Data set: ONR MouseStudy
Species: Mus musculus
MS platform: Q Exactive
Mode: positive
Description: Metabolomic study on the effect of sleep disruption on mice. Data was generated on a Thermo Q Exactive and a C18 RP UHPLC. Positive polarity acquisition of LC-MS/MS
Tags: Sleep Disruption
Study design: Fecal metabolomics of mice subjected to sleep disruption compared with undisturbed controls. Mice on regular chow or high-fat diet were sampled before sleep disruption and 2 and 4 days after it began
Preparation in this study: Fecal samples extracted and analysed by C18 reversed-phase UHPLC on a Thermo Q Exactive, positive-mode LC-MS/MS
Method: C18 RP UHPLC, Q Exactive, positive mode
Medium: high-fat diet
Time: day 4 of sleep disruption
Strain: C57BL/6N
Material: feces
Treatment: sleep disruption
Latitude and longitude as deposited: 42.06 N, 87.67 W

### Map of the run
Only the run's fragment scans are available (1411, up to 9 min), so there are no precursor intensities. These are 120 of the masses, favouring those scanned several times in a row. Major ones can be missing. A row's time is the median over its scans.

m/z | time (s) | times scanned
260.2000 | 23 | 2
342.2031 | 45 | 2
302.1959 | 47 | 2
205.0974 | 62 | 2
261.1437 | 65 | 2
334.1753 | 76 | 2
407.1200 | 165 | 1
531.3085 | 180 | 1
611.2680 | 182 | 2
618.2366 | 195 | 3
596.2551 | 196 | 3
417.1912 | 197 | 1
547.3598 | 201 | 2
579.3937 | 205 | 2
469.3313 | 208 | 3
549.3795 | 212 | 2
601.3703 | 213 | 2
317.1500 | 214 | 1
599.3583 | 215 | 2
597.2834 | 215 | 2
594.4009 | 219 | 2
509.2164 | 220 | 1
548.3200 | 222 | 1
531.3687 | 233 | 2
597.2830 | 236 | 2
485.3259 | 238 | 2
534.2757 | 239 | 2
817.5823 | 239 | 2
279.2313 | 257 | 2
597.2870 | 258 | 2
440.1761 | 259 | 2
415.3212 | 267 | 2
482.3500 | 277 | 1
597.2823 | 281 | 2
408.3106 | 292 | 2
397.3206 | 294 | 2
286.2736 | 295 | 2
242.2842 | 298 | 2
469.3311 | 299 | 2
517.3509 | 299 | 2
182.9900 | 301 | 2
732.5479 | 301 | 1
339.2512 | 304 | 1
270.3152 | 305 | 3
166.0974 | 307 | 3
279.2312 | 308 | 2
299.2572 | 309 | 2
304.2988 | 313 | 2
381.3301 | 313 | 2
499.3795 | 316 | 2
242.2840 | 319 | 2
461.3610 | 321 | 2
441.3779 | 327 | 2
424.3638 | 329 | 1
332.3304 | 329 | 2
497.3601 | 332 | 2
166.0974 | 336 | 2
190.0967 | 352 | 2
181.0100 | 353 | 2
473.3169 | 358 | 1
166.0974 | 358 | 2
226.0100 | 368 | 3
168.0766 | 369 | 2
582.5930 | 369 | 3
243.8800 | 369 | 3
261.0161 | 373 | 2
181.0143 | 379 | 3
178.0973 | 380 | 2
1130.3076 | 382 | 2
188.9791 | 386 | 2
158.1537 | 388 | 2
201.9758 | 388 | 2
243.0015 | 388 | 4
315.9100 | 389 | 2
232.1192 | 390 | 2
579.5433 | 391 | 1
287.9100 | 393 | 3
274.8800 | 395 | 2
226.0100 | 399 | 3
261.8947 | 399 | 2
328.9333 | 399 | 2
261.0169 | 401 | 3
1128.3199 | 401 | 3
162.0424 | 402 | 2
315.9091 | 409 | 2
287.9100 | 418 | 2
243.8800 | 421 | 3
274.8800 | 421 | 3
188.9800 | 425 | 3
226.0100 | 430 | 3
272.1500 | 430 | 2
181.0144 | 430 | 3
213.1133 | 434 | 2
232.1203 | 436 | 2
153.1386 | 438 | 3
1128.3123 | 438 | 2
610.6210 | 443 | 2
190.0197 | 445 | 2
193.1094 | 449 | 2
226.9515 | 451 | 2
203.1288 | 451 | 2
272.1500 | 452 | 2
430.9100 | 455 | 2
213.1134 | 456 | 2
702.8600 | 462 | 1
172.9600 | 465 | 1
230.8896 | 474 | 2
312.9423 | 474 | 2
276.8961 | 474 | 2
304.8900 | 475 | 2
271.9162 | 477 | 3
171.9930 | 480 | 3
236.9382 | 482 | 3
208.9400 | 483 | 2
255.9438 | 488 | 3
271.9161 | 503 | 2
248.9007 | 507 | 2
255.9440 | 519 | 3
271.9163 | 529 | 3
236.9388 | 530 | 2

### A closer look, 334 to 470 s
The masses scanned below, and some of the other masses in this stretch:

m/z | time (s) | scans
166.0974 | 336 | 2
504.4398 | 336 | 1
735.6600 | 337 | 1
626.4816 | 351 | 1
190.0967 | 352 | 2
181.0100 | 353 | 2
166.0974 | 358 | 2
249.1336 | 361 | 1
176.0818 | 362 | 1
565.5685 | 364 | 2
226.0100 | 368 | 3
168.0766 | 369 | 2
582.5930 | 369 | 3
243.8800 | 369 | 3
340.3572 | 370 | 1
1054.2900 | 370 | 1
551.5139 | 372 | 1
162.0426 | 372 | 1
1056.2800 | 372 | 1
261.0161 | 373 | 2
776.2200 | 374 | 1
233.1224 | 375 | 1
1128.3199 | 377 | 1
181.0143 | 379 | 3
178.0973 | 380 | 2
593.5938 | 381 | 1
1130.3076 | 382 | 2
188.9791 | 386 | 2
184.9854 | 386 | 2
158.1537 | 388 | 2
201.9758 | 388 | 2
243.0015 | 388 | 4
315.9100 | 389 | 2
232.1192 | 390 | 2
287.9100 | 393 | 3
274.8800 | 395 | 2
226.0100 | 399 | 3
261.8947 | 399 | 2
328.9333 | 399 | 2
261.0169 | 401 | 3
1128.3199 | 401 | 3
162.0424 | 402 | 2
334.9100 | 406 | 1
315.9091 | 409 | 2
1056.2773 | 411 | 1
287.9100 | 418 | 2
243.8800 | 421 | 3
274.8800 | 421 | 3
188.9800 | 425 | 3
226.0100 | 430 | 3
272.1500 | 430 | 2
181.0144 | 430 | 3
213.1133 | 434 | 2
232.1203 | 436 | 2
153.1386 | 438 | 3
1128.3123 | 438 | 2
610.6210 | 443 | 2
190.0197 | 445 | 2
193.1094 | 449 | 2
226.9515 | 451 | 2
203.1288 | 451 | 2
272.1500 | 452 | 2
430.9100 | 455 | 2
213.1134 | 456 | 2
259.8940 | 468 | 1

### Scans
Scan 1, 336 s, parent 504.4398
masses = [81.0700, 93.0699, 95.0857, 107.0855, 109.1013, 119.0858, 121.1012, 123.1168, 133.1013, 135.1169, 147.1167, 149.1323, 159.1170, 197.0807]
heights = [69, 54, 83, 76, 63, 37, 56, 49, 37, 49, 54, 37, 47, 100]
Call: Ion C32H58NO3+, likely [M+NH4]+ of C32H54O3; structure open. This scan alone may not settle the call.
Assigned peaks: 81.0700 C6H9+ | 93.0699 C7H9+ | 95.0857 C7H11+ | 107.0855 C8H11+ | 109.1013 C8H13+ | 119.0858 C9H11+ | 121.1012 C9H13+ | 123.1168 C9H15+ | 133.1013 C10H13+ | 135.1169 C10H15+ | 147.1167 C11H15+ | 149.1323 C11H17+ | 159.1170 C12H15+

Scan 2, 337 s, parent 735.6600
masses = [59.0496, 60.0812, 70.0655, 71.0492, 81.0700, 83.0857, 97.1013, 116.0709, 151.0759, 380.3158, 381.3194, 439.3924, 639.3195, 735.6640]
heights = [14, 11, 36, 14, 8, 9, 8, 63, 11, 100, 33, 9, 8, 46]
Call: Small ions: 116.0709 C5H10NO2+, 97.1013 C7H13+, 83.0857 C6H11+, 81.0700 C6H9+, 70.0655 C4H8N+, 60.0812 C3H10N+, 59.0496 C3H7O+. Formula candidates: C45H87N2O5+ 0.20. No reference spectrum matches.

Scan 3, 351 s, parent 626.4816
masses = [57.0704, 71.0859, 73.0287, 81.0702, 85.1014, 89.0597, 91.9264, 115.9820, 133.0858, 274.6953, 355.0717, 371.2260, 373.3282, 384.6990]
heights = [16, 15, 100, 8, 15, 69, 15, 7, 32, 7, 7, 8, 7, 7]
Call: Best ion formula, uncertain: C32H68NO10+.
Candidates for C32H64O10 [M+NH4]+, with the chance of each: CCCCCCCCCCCCCCCC(=O)OCCOCCOCCOCCOCCOCCOCCOCCO (7%) | CCCCCCCCCCCCCOCCOCCOCCOCCOCCOCCOCCOCCC(=O)OCC (5%) | other (88%)
Assigned peaks: 57.0704 C4H9+ | 71.0859 C5H11+ | 73.0287 C3H5O2+ | 81.0702 C6H9+ | 85.1014 C6H13+ | 89.0597 C4H9O2+ | 133.0858 C6H13O3+ | 371.2260 C16H35O9+

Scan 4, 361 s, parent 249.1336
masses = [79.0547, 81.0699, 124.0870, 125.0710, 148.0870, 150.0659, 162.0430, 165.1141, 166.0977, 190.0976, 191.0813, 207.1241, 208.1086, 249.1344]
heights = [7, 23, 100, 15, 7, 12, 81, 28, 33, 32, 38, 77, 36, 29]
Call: Losses from the precursor: C2H2O to 207.1241. Formula candidates: C12H17N4O2+ 0.71. If C12H17N4O2+: fragment formulas: 208.1086 C10H14N3O2+, 207.1241 C10H15N4O+, 191.0813 C10H11N2O2+, 190.0976 C10H12N3O+, 166.0977 C8H12N3O+, 165.1141 C8H13N4+, 150.0659 C7H8N3O+, 148.0870 C8H10N3+, 125.0710 C6H9N2O+, 124.0870 C6H10N3+, 81.0699 C6H9+, 79.0547 C6H7+. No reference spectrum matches. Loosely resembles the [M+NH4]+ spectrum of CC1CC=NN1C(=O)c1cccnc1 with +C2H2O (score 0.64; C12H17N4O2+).

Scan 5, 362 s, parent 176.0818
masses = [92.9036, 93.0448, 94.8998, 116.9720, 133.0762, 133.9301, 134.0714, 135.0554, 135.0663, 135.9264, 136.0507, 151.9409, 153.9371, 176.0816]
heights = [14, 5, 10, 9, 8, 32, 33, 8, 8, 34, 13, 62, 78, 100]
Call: Best ion formula, uncertain: C9H10N3O+. Much of the strong signal is not assigned to this ion.

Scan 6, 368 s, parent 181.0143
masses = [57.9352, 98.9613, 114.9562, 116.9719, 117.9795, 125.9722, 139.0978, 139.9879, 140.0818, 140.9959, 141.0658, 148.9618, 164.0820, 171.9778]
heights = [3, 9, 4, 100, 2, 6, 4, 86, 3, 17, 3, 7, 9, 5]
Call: Likely inorganic or metal-containing ion.

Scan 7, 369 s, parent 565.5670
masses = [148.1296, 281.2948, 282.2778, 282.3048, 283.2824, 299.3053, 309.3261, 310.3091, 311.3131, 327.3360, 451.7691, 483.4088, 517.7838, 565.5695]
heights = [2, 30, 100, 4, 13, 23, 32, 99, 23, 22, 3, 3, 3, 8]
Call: [M+H]+ of C36H72N2O2; probably N-[2-(hexadecanoylamino)ethyl]octadecanamide, CCCCCCCCCCCCCCCCCC(=O)NCCNC(=O)CCCCCCCCCCCCCCC or a near isomer. Likely class: Fatty Acyls.
Assigned peaks: 281.2948 C18H37N2+ | 282.2778 C18H36NO+ | 299.3053 C18H39N2O+ | 309.3261 C20H41N2+ | 310.3091 C20H40NO+ | 327.3360 C20H43N2O+ | 565.5695 C36H73N2O2+ (precursor)

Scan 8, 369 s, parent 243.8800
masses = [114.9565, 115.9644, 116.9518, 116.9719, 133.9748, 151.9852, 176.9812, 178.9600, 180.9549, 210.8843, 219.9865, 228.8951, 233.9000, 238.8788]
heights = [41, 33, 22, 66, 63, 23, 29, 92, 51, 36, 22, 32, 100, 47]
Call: Likely inorganic or metal-containing ion.

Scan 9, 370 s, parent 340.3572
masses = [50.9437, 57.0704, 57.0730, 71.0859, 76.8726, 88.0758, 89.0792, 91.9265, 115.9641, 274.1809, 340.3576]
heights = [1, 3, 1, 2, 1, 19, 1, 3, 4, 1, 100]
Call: Ion formula C22H46NO+; adduct and structure open. This scan alone may not settle the call.
Candidates for C22H45NO [M+H]+, with the chance of each: Docosanamide, CCCCCCCCCCCCCCCCCCCCCC(N)=O (20%) | 4-octadecylmorpholine, CCCCCCCCCCCCCCCCCCN1CCOCC1 (8%) | 4-(16-methylheptadecyl)morpholine, CC(C)CCCCCCCCCCCCCCCN1CCOCC1 (5%) | 2-methyl-N-octadecylpropanamide, CCCCCCCCCCCCCCCCCCNC(=O)C(C)C (5%) | N-octadecylbutanamide, CCCCCCCCCCCCCCCCCCNC(=O)CCC (4%) | other (58%)
Assigned peaks: 57.0704 C4H9+ | 71.0859 C5H11+ | 88.0758 C4H10NO+ | 340.3576 C22H46NO+ (precursor)

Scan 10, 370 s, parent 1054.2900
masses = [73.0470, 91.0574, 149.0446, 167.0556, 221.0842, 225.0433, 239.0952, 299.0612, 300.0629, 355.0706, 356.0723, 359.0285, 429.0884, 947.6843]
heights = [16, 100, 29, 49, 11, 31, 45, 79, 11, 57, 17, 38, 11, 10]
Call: Likely siloxane background ion.

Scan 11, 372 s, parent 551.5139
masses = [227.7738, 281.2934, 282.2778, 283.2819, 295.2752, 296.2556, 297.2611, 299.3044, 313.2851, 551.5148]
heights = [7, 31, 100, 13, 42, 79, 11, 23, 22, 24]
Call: Best ion formula, uncertain: C34H67N2O3+.
Assigned peaks: 281.2934 C18H37N2+ | 282.2778 C18H36NO+ | 295.2752 C18H35N2O+ | 299.3044 C18H39N2O+ | 313.2851 C18H37N2O2+ | 551.5148 C34H67N2O3+ (precursor)

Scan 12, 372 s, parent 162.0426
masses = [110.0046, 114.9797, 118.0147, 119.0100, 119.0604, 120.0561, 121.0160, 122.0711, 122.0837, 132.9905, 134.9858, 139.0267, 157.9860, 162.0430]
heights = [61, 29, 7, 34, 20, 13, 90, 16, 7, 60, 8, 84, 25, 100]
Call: No confident formula. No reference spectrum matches.

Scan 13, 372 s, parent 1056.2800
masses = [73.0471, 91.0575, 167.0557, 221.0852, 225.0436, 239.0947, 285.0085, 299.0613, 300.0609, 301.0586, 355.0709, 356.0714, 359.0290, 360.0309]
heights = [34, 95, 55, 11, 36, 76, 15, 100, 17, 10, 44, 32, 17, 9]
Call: Likely siloxane background ion.

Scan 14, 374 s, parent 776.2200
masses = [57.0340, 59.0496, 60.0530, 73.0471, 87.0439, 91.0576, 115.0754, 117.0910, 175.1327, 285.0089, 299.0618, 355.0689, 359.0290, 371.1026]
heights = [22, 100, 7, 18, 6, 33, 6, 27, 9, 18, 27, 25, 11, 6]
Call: Likely siloxane background ion.

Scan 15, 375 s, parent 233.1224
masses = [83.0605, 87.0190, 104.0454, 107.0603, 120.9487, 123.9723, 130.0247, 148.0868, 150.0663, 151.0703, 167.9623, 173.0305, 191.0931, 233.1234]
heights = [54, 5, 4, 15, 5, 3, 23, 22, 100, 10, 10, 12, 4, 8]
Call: Ion C11H14N5O+, likely [M+H]+ of C11H13N5O; structure open. The selected precursor is its M+1 isotope peak.

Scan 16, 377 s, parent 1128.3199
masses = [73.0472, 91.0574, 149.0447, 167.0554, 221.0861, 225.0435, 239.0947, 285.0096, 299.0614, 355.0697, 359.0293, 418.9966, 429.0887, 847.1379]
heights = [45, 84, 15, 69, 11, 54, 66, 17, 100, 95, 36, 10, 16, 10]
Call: Likely siloxane background ion.

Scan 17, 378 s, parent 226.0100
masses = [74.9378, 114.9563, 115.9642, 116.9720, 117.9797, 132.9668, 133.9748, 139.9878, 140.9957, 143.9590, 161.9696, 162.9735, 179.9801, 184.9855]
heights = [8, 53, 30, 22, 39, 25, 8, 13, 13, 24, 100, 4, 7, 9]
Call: Likely inorganic or metal-containing ion.

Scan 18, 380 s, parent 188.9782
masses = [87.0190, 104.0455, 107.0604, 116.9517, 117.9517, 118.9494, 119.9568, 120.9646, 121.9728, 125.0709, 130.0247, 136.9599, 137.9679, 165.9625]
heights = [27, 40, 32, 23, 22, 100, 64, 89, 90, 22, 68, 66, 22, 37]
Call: Likely inorganic or metal-containing ion. This scan alone may not settle the call.

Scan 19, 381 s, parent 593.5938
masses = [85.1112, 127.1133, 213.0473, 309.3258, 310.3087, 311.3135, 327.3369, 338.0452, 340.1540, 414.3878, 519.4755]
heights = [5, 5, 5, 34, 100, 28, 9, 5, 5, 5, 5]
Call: Formula candidates: C38H77N2O2+ 0.33. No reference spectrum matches.

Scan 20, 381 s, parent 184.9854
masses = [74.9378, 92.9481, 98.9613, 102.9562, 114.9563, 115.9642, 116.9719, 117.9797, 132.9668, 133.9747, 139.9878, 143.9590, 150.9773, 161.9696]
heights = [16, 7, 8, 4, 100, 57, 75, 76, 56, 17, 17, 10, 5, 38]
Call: Likely inorganic or metal-containing ion.

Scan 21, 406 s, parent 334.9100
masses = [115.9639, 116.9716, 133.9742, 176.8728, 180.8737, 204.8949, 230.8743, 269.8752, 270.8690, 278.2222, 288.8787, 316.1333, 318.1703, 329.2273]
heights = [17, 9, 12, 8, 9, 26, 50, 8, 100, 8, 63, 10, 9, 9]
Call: Likely inorganic or metal-containing ion.

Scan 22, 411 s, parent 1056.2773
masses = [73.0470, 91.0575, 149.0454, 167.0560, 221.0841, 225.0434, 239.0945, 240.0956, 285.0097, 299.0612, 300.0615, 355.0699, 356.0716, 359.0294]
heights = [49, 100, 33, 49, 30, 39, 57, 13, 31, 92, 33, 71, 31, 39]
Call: Likely siloxane background ion.

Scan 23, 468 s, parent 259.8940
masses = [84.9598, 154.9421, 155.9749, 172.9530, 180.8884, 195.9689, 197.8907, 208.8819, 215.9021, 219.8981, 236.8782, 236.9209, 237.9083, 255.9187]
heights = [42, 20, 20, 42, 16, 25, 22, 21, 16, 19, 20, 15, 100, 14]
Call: Likely inorganic or metal-containing ion.

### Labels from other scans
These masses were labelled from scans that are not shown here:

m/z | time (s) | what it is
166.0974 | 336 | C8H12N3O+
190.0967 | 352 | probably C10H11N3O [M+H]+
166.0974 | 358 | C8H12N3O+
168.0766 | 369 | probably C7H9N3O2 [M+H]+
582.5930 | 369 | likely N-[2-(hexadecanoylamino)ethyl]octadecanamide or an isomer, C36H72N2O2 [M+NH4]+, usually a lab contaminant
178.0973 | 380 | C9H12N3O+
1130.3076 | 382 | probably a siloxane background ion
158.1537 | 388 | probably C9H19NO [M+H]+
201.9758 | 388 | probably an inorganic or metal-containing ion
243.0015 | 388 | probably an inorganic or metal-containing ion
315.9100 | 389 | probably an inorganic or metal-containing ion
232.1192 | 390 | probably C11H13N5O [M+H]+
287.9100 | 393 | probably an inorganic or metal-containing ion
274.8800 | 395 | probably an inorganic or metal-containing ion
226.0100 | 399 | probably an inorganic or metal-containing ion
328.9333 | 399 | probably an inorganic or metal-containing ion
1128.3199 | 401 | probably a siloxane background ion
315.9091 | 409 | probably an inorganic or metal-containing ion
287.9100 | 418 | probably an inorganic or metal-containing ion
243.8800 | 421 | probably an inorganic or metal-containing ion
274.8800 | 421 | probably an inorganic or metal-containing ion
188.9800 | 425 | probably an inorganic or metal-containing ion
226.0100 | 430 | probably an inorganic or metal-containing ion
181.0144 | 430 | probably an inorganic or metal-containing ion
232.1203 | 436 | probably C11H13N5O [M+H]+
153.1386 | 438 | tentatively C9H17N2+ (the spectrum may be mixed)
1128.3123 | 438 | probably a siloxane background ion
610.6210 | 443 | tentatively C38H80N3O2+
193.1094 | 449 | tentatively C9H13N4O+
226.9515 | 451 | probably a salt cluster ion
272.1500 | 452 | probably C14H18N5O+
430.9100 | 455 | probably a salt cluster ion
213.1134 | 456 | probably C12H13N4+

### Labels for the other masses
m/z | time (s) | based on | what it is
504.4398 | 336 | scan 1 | probably C32H54O3 [M+NH4]+
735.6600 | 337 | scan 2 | no label
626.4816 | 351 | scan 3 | tentatively C32H68NO10+
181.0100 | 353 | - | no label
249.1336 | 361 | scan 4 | no label
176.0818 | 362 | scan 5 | tentatively C9H10N3O+ (the spectrum may be mixed)
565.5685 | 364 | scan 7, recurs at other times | likely N-[2-(hexadecanoylamino)ethyl]octadecanamide or an isomer, C36H72N2O2 [M+H]+, usually a lab contaminant (perhaps background, or a peak's tail)
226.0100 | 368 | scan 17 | probably an inorganic or metal-containing ion
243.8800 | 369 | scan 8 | probably an inorganic or metal-containing ion
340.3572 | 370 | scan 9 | probably C22H46NO+
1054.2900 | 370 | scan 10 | probably a siloxane background ion
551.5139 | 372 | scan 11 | tentatively C34H67N2O3+
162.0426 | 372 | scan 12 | no label
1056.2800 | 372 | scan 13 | probably a siloxane background ion
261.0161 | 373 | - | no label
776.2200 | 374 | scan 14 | probably a siloxane background ion
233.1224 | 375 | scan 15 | perhaps an isotope peak of C11H14N5O+
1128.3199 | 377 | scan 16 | probably a siloxane background ion
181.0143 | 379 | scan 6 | probably an inorganic or metal-containing ion
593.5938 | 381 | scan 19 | no label
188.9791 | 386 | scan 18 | probably an inorganic or metal-containing ion
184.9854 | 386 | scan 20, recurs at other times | probably an inorganic or metal-containing ion (perhaps background, or a peak's tail)
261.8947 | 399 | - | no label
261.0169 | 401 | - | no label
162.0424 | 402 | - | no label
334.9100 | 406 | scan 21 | probably an inorganic or metal-containing ion
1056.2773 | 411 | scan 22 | probably a siloxane background ion
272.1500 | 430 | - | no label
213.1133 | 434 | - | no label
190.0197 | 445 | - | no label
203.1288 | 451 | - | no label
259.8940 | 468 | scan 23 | probably an inorganic or metal-containing ion